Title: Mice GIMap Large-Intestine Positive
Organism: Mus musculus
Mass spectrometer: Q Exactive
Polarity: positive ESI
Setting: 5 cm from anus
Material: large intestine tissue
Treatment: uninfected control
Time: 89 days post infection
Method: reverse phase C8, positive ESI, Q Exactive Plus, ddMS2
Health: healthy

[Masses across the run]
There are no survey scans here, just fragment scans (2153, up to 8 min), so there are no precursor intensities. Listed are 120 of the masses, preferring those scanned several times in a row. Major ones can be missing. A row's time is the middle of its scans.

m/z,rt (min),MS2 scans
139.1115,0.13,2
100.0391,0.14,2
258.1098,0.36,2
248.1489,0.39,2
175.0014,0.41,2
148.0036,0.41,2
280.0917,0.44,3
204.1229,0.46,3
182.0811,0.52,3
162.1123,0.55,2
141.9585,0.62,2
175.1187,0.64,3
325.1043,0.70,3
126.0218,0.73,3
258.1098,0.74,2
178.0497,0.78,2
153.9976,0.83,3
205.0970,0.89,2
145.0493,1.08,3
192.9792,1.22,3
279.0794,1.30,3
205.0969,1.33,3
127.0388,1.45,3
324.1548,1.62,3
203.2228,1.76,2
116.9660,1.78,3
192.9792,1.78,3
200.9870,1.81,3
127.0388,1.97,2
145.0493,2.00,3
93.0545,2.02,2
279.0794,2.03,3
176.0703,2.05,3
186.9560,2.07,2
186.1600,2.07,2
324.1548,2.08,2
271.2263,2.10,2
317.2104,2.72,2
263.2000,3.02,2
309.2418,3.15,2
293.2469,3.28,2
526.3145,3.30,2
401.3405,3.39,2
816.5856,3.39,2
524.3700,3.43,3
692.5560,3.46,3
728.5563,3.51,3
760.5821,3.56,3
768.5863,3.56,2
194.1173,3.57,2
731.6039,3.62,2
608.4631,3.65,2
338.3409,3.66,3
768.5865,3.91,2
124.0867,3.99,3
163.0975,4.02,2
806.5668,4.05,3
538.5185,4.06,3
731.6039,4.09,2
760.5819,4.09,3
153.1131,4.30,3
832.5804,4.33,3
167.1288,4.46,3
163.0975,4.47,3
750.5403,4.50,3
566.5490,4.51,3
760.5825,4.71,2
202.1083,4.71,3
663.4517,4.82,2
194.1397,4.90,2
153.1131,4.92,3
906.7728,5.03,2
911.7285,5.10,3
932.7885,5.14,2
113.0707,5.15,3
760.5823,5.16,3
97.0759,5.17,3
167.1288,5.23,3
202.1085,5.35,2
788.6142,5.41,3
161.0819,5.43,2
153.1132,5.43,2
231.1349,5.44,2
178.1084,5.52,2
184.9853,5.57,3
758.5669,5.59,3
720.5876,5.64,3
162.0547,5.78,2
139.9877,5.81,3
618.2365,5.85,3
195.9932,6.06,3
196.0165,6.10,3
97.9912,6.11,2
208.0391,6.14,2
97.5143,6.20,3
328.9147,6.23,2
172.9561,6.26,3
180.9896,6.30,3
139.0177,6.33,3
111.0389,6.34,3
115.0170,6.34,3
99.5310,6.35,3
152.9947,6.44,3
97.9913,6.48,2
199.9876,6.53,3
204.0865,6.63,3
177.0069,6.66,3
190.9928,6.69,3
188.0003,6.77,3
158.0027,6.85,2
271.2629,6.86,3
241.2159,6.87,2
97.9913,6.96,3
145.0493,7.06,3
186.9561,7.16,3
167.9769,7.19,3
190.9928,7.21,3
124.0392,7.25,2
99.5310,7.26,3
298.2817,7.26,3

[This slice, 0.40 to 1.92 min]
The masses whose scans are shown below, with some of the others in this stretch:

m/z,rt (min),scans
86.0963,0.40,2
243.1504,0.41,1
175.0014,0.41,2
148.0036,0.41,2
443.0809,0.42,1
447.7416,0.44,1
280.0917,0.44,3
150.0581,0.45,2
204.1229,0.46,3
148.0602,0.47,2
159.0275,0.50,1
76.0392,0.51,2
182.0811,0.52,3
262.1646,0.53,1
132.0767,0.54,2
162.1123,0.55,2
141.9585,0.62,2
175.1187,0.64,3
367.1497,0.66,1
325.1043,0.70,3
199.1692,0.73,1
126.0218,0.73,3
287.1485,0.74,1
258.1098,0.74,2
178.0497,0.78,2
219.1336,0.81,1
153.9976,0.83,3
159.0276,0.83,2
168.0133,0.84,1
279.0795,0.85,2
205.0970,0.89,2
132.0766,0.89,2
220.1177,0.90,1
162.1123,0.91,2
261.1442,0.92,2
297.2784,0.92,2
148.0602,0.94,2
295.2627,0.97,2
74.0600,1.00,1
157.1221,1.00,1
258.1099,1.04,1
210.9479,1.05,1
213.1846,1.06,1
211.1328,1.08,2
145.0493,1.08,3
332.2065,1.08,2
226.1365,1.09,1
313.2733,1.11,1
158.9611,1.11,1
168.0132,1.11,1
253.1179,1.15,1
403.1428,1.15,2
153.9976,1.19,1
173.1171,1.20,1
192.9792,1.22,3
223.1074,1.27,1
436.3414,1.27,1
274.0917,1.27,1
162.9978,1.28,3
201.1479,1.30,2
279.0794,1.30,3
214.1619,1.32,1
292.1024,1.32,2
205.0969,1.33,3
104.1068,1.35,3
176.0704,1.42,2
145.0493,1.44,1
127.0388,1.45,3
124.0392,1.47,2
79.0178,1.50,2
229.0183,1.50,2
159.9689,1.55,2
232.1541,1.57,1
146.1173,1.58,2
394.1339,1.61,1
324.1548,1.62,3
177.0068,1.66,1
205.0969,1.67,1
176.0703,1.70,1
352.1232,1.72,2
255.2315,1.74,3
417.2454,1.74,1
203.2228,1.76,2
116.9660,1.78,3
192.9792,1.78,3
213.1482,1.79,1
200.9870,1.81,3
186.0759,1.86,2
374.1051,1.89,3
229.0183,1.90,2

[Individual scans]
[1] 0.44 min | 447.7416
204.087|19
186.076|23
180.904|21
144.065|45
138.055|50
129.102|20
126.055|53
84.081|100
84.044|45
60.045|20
Small ions: 144.065 C6H10NO3+, 138.055 C7H8NO2+, 129.102 C6H13N2O+, 126.055 C6H8NO2+, 84.081 C5H10N+, 84.044 C4H6NO+, 60.045 C2H6NO+. Often a marker: 84.081 (lysine or pipecolate immonium), 84.044 (glutamate or glutamine fragment); isomers are possible. No formula scored well. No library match.

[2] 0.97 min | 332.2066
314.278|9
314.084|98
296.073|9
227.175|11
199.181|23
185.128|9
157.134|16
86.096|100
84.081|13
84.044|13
C16H30NO6+; most likely C16H29NO6 as [M+H]+. No structure assigned.

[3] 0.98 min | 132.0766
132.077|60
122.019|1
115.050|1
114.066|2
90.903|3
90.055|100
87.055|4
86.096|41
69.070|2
[M+H]+ of C4H9N3O2, probably Creatine, CN(CC(=O)O)C(=N)N. Confidence 0.88. Likely class: Carboxylic acids and derivatives.
Ranked candidates for C4H9N3O2 [M+H]+:
0.88 Creatine, CN(CC(=O)O)C(=N)N
0.12 none of these
Fragment ions:
m/z 132.077 C4H10N3O2+ (precursor)
m/z 90.055 C3H8NO2+
m/z 87.055 C3H7N2O+

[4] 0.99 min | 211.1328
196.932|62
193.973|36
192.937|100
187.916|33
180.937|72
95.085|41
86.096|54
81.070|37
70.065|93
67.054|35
Small ions: 95.085 C7H11+, 86.096 C5H12N+, 81.070 C6H9+, 67.054 C5H7+. Often a marker: 86.096 (leucine or isoleucine immonium); isomers are possible. No formula scored well. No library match.

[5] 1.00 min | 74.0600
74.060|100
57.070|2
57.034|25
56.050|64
Tentatively Aminoacetone, CC(=O)CN (C3H7NO, [M+H]+). Confidence 0.52.
Ranked candidates for C3H7NO [M+H]+:
0.52 Aminoacetone, CC(=O)CN
0.48 none of these
Fragment ions:
m/z 74.060 C3H8NO+ (precursor)
m/z 57.034 C3H5O+
m/z 56.050 C3H6N+

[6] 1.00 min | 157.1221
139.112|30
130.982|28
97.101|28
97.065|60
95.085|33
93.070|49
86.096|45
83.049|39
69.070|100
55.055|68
Neutral losses: H2O to 139.112, C2H4O2 to 97.101. Small ions: 139.112 C9H15O+, 97.101 C7H13+, 97.065 C6H9O+, 95.085 C7H11+, 86.096 C5H12N+, 83.049 C5H7O+, 69.070 C5H9+, 55.055 C4H7+. Often a marker: 86.096 (leucine or isoleucine immonium); isomers are possible. No formula scored well. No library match.

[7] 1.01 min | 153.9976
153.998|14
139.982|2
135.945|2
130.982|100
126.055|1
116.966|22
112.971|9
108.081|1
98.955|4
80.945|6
Reads as inorganic or metal-containing ion. Confidence 0.80.

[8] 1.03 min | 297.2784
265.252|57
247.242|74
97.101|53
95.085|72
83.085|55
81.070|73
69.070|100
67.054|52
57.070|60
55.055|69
Neutral losses: CH4O to 265.252. Small ions: 97.101 C7H13+, 95.085 C7H11+, 83.085 C6H11+, 81.070 C6H9+, 69.070 C5H9+, 67.054 C5H7+, 57.070 C4H9+, 55.055 C4H7+. No formula scored well. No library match.

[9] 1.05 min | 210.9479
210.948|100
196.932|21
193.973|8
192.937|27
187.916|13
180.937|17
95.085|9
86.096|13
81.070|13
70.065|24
Neutral losses: H2O to 192.937, CH2O to 180.937. No formula scored well. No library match.

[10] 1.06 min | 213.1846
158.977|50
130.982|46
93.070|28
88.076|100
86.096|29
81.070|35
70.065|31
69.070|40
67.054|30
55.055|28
Small ions: 81.070 C6H9+, 69.070 C5H9+, 67.054 C5H7+, 55.055 C4H7+. No formula scored well. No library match.

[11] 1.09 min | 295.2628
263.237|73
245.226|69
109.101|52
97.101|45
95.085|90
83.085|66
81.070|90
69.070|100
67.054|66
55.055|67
Neutral losses: CH4O to 263.237. Small ions: 109.101 C8H13+, 97.101 C7H13+, 95.085 C7H11+, 83.085 C6H11+, 81.070 C6H9+, 69.070 C5H9+, 67.054 C5H7+, 55.055 C4H7+. No formula scored well. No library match.

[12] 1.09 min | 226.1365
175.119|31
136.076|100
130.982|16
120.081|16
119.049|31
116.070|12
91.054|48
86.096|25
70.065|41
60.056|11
Small ions: 120.081 C8H10N+, 91.054 C7H7+, 86.096 C5H12N+, 70.065 C4H8N+. Often a marker: 120.081 (phenylalanine immonium), 91.054 (benzyl or tropylium), 86.096 (leucine or isoleucine immonium); isomers are possible. No formula scored well. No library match.

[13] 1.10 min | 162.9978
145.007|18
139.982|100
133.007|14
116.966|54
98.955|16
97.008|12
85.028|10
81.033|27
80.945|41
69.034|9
No formula scored well. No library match.

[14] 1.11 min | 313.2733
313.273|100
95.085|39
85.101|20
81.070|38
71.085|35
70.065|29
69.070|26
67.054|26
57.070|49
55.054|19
Small ions: 95.085 C7H11+, 85.101 C6H13+, 81.070 C6H9+, 71.085 C5H11+, 70.065 C4H8N+, 69.070 C5H9+, 67.054 C5H7+, 57.070 C4H9+, 55.054 C4H7+. Often a marker: 70.065 (proline immonium); isomers are possible. No formula scored well. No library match.

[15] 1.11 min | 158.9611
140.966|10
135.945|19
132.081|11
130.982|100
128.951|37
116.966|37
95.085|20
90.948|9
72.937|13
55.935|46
Reads as inorganic or metal-containing ion. Confidence 0.80.

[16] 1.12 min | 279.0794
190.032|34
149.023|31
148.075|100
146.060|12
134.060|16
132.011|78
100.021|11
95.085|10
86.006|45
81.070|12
[M+H]+ of C13H14N2O3S, probably O=C(O)C1CSC(Cc2c[nH]c3ccc(O)cc23)N1. Confidence 0.72. Likely class: Carboxylic acids and derivatives.
Ranked candidates for C13H14N2O3S [M+H]+:
0.72 O=C(O)C1CSC(Cc2c[nH]c3ccc(O)cc23)N1
0.28 none of these
Fragment ions:
m/z 190.032 C10H8NOS+
m/z 149.023 C8H5O3+
m/z 148.075 C9H10NO+ (*Cc1c[nH]c2ccc(O)cc12)
m/z 146.060 C9H8NO+ (*Cc1c[nH]c2ccc(O)cc12)
m/z 134.060 C8H8NO+ (*c1c[nH]c2ccc(O)cc12)
m/z 132.011 C4H6NO2S+ (*C1NC(C(=O)O)CS1)
m/z 100.021 C4H6NS+
m/z 95.085 C7H11+
m/z 86.006 C3H4NS+
m/z 81.070 C6H9+

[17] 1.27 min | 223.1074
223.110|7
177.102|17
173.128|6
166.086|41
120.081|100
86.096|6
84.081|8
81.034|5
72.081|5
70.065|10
Tentative: Glycyl-L-phenylalanine (C11H14N2O3, [M+H]+), C(N)C(=O)NC(Cc1ccccc1)C(=O)O, or a close isomer. Belongs to Organic acids and derivatives > Carboxylic acids and derivatives.
Fragment ions:
m/z 223.110 C11H15N2O3+ (precursor)
m/z 177.102 C10H13N2O+
m/z 166.086 C9H12NO2+
m/z 120.081 C8H10N+
m/z 86.096 C5H12N+
m/z 84.081 C5H10N+
m/z 72.081 C4H10N+
m/z 70.065 C4H8N+

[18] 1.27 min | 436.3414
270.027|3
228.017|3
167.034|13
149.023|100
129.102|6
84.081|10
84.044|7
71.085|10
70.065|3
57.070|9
C26H46NO4+; most likely C26H42O4 as [M+NH4]+. No structure assigned. Confidence 0.98. Likely class: Benzene and substituted derivatives.
Fragment ions:
m/z 167.034 C8H7O4+
m/z 149.023 C8H5O3+
m/z 71.085 C5H11+
m/z 57.070 C4H9+

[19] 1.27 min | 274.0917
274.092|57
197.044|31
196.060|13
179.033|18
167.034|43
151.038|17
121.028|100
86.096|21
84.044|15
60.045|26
Ion formula C11H16NO7+; adduct and structure open. Confidence 1.00. Likely class: Organooxygen compounds.
Fragment ions:
m/z 274.092 C11H16NO7+ (precursor)
m/z 197.044 C9H9O5+
m/z 196.060 C9H10NO4+
m/z 179.033 C9H7O4+
m/z 167.034 C8H7O4+
m/z 151.038 C8H7O3+
m/z 121.028 C7H5O2+
m/z 86.096 C5H12N+
m/z 84.044 C4H6NO+
m/z 60.045 C2H6NO+

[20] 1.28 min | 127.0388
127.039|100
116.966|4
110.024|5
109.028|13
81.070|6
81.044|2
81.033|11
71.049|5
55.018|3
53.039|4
Ion formula C6H7O3+; adduct and structure open. Confidence 1.00.
Fragment ions:
m/z 127.039 C6H7O3+ (precursor)
m/z 109.028 C6H5O2+
m/z 81.033 C5H5O+
m/z 71.049 C4H7O+
m/z 55.018 C3H3O+
m/z 53.039 C4H5+

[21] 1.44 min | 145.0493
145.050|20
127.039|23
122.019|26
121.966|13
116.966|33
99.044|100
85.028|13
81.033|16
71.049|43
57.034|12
Ion formula C6H9O4+; adduct and structure open. Confidence 1.00.
Fragment ions:
m/z 145.050 C6H9O4+ (precursor)
m/z 127.039 C6H7O3+
m/z 99.044 C5H7O2+
m/z 85.028 C4H5O2+
m/z 81.033 C5H5O+
m/z 71.049 C4H7O+
m/z 57.034 C3H5O+

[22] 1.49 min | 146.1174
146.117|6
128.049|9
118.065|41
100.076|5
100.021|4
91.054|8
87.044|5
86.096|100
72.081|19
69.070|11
Ion formula C7H16NO2+; adduct and structure open. Confidence 1.00. Likely class: Carboxylic acids and derivatives.
Fragment ions:
m/z 146.117 C7H16NO2+ (precursor)
m/z 100.076 C5H10NO+
m/z 87.044 C4H7O2+
m/z 86.096 C5H12N+
m/z 72.081 C4H10N+
m/z 69.070 C5H9+

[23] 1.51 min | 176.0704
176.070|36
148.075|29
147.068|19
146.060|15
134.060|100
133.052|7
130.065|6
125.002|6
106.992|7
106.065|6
Ion formula C10H10NO2+; adduct and structure open. Confidence 1.00. Likely class: Indoles and derivatives.
Fragment ions:
m/z 176.070 C10H10NO2+ (precursor)
m/z 148.075 C9H10NO+
m/z 147.068 C9H9NO+•
m/z 146.060 C9H8NO+
m/z 134.060 C8H8NO+
m/z 130.065 C9H8N+
m/z 106.065 C7H8N+

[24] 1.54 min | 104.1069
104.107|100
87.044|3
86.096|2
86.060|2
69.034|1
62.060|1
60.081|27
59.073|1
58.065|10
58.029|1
Ion formula C5H14NO+; adduct and structure open. Confidence 1.00. Likely class: Organonitrogen compounds.
Fragment ions:
m/z 104.107 C5H14NO+ (precursor)
m/z 86.096 C5H12N+
m/z 60.081 C3H10N+
m/z 58.065 C3H8N+

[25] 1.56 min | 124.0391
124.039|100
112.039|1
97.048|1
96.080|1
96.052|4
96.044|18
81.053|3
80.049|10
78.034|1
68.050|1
Tentative: nicotinic acid (C6H5NO2, [M+H]+), c1cncc(C(=O)O)c1, or a close isomer. The isomer Isonicotinic acid (O=C(O)c1ccncc1) fits about as well. Class: Organoheterocyclic compounds > Pyridines and derivatives.
Fragment ions:
m/z 124.039 C6H6NO2+ (precursor)
m/z 96.044 C5H6NO+
m/z 80.049 C5H6N+
m/z 78.034 C5H4N+
m/z 68.050 C4H6N+

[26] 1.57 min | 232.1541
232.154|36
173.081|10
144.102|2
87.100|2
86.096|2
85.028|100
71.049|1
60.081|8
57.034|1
[M]+ of CAR 4:0, C11H22NO4; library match, given at the level the spectrum supports. Class: acylcarnitine.
Fragment ions:
m/z 232.154 C11H22NO4+ (precursor)
m/z 173.081 C8H13O4+
m/z 144.102 C7H14NO2+
m/z 85.028 C4H5O2+
m/z 71.049 C4H7O+
m/z 60.081 C3H10N+
m/z 57.034 C3H5O+

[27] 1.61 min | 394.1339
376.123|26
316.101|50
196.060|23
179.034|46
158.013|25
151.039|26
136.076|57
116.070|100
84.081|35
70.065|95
C15H24NO11+; most likely C15H23NO11 as [M+H]+. No structure assigned. Confidence 0.97.
Ranked candidates for C15H23NO11 [M+H]+:
0.16 CC(=O)NC1C(O)CC(O)(C(=O)O)OC1C(OC(C)=O)C(O)COC(C)=O
0.06 CC(=O)NC(C(O)CC(=O)C(=O)O)C(O)C(OC(C)=O)C(O)COC(C)=O
0.05 CC(=O)NC1C(O)CC(O)(C(=O)O)OC1C(O)C(COC(C)=O)OC(C)=O
0.03 CC(=O)NC1C(O)CC(OC(C)=O)(C(=O)OC(C)=O)OC1C(O)C(O)CO
0.70 none of these
Fragment ions:
m/z 376.123 C15H22NO10+
m/z 316.101 C13H18NO8+
m/z 196.060 C9H10NO4+
m/z 179.034 C9H7O4+
m/z 151.039 C8H7O3+
m/z 136.076 C8H10NO+
m/z 116.070 C5H10NO2+
m/z 84.081 C5H10N+
m/z 70.065 C4H8N+

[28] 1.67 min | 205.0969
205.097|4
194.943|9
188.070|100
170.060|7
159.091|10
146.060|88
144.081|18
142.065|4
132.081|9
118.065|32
[M+H]+ of Tryptophan (C11H12N2O2); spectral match. C(=O)(O)C(N)Cc1c[nH]c2ccccc12 The spectrum does not separate it from O=C(O)CNCc1c[nH]c2ccccc12. Belongs to Organoheterocyclic compounds / Indoles and derivatives.
Fragment ions:
m/z 205.097 C11H13N2O2+ (precursor)
m/z 188.070 C11H10NO2+
m/z 170.060 C11H8NO+
m/z 159.091 C10H11N2+
m/z 146.060 C9H8NO+
m/z 144.081 C10H10N+
m/z 142.065 C10H8N+
m/z 132.081 C9H10N+
m/z 118.065 C8H8N+

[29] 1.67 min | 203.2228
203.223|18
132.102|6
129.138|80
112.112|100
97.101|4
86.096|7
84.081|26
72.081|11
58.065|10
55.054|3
[M+H]+ of Spermine (C10H26N4); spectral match. NCCCNCCCCNCCCN. Class: Organic nitrogen compounds > Organonitrogen compounds.
Fragment ions:
m/z 203.223 C10H27N4+ (precursor)
m/z 129.138 C7H17N2+ (*CCCCNCCCN)
m/z 84.081 C5H10N+
m/z 72.081 C4H10N+
m/z 58.065 C3H8N+

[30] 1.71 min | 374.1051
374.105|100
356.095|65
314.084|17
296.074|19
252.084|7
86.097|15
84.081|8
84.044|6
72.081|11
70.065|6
C13H21NNaO10+; most likely C13H21NO10 as [M+Na]+. No structure assigned. Confidence 0.95.
Ranked candidates for C13H21NO10 [M+Na]+:
0.16 N-Acetyl-9-O-acetylneuraminic acid, CC(=O)NC1C(O)CC(O)(C(=O)O)OC1C(O)C(O)COC(C)=O
0.14 CC(=O)NC1C(OC(C)=O)CC(O)(C(=O)O)OC1C(O)C(O)CO
0.07 7-O-Acetyl-N-acetylneuraminic acid, CC(=O)NC1C(O)CC(O)(C(=O)O)OC1C(OC(C)=O)C(O)CO
0.04 CC(=O)NC1C(O)CC(O)(C(=O)O)OC1C(O)C(CO)OC(C)=O
0.59 none of these
Fragment ions:
m/z 374.105 C13H21NNaO10+ (precursor)
m/z 356.095 C13H19NNaO9+
m/z 314.084 C11H17NNaO8+
m/z 296.074 C11H15NNaO7+
m/z 252.084 C10H15NNaO5+
m/z 86.097 C5H12N+
m/z 84.081 C5H10N+
m/z 84.044 C4H6NO+
m/z 72.081 C4H10N+
m/z 70.065 C4H8N+

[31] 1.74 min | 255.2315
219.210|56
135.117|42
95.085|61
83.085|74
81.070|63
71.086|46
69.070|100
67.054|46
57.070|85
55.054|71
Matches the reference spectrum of 16-hydroxypalmitic acid. Formula C16H32O3, ion [M+H-H2O]+, structure O=C(O)CCCCCCCCCCCCCCCO. Chain isomers are possible. Belongs to Lipids and lipid-like molecules > Fatty Acyls.
Fragment ions:
m/z 219.210 C16H27+
m/z 135.117 C10H15+
m/z 95.085 C7H11+
m/z 83.085 C6H11+
m/z 81.070 C6H9+
m/z 71.086 C5H11+
m/z 69.070 C5H9+
m/z 67.054 C5H7+
m/z 57.070 C4H9+
m/z 55.054 C4H7+

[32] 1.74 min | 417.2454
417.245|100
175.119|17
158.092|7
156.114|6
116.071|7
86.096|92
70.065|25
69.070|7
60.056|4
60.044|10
C17H33N6O6+; most likely C17H32N6O6 as [M+H]+. No structure assigned. Confidence 0.99. Likely class: Polypeptides.
Fragment ions:
m/z 417.245 C17H33N6O6+ (precursor)
m/z 175.119 C6H15N4O2+
m/z 158.092 C6H12N3O2+
m/z 156.114 C7H14N3O+
m/z 116.071 C5H10NO2+
m/z 86.096 C5H12N+
m/z 70.065 C4H8N+
m/z 69.070 C5H9+
m/z 60.044 C2H6NO+

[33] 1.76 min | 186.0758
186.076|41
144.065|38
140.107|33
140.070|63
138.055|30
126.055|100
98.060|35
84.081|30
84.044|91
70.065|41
Ion formula C8H12NO4+; adduct and structure open. Confidence 1.00.
Ranked candidates:
0.08 CC(=O)NC1C2OCC(O2)C(O)C1O as [M+H-H2O]+
0.03 N-Acetyl-D-Mannosamine, CC(=O)NC(C=O)C(O)C(O)C(O)CO as [M+H-2H2O]+
0.89 none of these
Fragment ions:
m/z 186.076 C8H12NO4+ (precursor)
m/z 144.065 C6H10NO3+
m/z 140.070 C7H10NO2+
m/z 138.055 C7H8NO2+
m/z 126.055 C6H8NO2+
m/z 98.060 C5H8NO+
m/z 84.081 C5H10N+
m/z 84.044 C4H6NO+
m/z 70.065 C4H8N+

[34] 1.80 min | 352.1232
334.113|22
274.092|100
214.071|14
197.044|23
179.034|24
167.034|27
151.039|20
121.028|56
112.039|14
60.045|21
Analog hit: Aceneuramic acid | CC(=O)NC(C(O)CC(=O)C(=O)O)C(O)C(O)C(O)CO | [M+H]+ | delta +42.0106 | +C2H2O. Ion C13H22NO10+, neutral C13H21NO10. Likely change: an acetyl group added.
Fragment ions:
m/z 334.113 C13H20NO9+
m/z 274.092 C11H16NO7+
m/z 214.071 C9H12NO5+
m/z 179.034 C9H7O4+
m/z 167.034 C8H7O4+
m/z 151.039 C8H7O3+
m/z 121.028 C7H5O2+
m/z 112.039 C5H6NO2+
m/z 60.045 C2H6NO+

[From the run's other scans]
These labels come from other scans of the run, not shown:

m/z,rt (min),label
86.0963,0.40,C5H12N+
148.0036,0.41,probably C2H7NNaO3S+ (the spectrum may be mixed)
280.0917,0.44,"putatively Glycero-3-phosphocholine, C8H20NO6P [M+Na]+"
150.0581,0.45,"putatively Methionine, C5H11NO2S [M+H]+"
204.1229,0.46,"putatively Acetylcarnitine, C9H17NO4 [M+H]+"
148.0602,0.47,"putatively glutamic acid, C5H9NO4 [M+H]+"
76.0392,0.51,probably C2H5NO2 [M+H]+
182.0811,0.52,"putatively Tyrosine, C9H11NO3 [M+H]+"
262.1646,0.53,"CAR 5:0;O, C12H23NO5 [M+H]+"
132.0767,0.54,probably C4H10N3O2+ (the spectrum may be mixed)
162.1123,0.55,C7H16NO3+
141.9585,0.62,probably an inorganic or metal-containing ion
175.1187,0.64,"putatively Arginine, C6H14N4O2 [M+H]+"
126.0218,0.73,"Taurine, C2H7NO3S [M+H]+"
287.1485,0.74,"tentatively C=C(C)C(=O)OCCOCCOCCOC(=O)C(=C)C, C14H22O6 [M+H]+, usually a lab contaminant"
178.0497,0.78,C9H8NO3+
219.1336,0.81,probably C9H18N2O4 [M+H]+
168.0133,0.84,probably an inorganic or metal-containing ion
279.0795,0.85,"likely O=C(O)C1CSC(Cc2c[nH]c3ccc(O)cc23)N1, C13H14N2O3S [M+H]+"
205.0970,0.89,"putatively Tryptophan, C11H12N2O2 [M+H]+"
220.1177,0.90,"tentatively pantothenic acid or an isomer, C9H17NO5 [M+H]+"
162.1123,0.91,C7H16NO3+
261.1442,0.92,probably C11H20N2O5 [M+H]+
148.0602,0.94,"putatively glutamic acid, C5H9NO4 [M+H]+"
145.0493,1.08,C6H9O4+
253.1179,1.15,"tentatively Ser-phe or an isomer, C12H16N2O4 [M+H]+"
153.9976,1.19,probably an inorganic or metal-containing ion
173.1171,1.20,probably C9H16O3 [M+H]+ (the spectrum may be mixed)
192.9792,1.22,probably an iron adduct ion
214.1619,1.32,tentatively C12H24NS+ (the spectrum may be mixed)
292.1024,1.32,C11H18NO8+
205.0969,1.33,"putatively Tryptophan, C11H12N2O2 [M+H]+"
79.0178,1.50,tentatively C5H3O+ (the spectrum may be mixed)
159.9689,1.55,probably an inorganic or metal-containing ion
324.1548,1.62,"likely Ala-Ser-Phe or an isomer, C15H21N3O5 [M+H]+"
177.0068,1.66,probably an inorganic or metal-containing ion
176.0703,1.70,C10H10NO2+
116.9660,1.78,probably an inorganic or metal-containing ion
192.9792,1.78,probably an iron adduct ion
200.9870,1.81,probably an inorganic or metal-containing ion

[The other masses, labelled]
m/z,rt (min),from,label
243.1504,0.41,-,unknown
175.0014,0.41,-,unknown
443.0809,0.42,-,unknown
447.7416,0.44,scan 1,unknown
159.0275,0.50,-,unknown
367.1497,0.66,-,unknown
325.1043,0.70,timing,"probably [M+K]+ of the molecule that gives 287.1485 (tentatively C=C(C)C(=O)OCCOCCOCCOC(=O)C(=C)C), usually a lab contaminant"
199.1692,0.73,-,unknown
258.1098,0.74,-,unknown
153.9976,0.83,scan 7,probably an inorganic or metal-containing ion
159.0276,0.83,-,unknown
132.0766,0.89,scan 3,"likely Creatine, C4H9N3O2 [M+H]+"
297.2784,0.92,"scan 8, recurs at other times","unknown (perhaps background, or a peak's tail)"
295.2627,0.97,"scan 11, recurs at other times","unknown (perhaps background, or a peak's tail)"
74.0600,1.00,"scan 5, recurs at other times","tentatively Aminoacetone, C3H7NO [M+H]+ (perhaps background, or a peak's tail)"
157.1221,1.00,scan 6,unknown
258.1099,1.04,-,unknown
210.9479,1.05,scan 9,unknown
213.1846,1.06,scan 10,unknown
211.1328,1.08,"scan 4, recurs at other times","unknown (perhaps background, or a peak's tail)"
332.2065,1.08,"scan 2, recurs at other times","probably C16H29NO6 [M+H]+ (perhaps background, or a peak's tail)"
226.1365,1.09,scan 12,unknown
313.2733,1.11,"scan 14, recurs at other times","unknown (perhaps background, or a peak's tail)"
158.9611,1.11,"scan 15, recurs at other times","probably an inorganic or metal-containing ion (perhaps background, or a peak's tail)"
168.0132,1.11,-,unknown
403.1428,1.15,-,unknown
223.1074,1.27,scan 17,"tentatively Glycyl-L-phenylalanine or an isomer, C11H14N2O3 [M+H]+"
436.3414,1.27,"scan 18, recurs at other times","probably C26H42O4 [M+NH4]+ (perhaps background, or a peak's tail)"
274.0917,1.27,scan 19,C11H16NO7+
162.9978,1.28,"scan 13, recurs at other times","unknown (perhaps background, or a peak's tail)"
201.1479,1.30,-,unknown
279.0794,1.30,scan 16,"likely O=C(O)C1CSC(Cc2c[nH]c3ccc(O)cc23)N1, C13H14N2O3S [M+H]+"
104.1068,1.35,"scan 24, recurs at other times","C5H14NO+ (perhaps background, or a peak's tail)"
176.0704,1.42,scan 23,C10H10NO2+
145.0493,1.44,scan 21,C6H9O4+
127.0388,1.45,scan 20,C6H7O3+
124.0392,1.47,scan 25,"tentatively nicotinic acid or an isomer, C6H5NO2 [M+H]+"
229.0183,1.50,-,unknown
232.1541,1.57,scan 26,"putatively CAR 4:0, C11H22NO4 [M]+"
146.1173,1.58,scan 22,C7H16NO2+
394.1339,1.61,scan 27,probably C15H23NO11 [M+H]+
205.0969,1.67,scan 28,"putatively Tryptophan or an isomer, C11H12N2O2 [M+H]+"
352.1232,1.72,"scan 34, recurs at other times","probably C13H21NO10 [M+H]+ (perhaps background, or a peak's tail)"
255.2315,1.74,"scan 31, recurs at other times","putatively 16-hydroxypalmitic acid or an isomer, C16H32O3 [M+H-H2O]+ (perhaps background, or a peak's tail)"
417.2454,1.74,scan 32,probably C17H32N6O6 [M+H]+
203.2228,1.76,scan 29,"putatively Spermine, C10H26N4 [M+H]+"
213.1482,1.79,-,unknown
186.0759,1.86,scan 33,C8H12NO4+
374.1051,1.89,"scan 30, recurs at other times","probably C13H21NO10 [M+Na]+ (perhaps background, or a peak's tail)"
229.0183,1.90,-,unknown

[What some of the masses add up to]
- At 0.74 min, 2 masses probably come from one molecule, tentatively C=C(C)C(=O)OCCOCCOCCOC(=O)C(=C)C (C14H22O6), usually a lab contaminant: 287.1485 [M+H]+ and 325.1043 [M+K]+.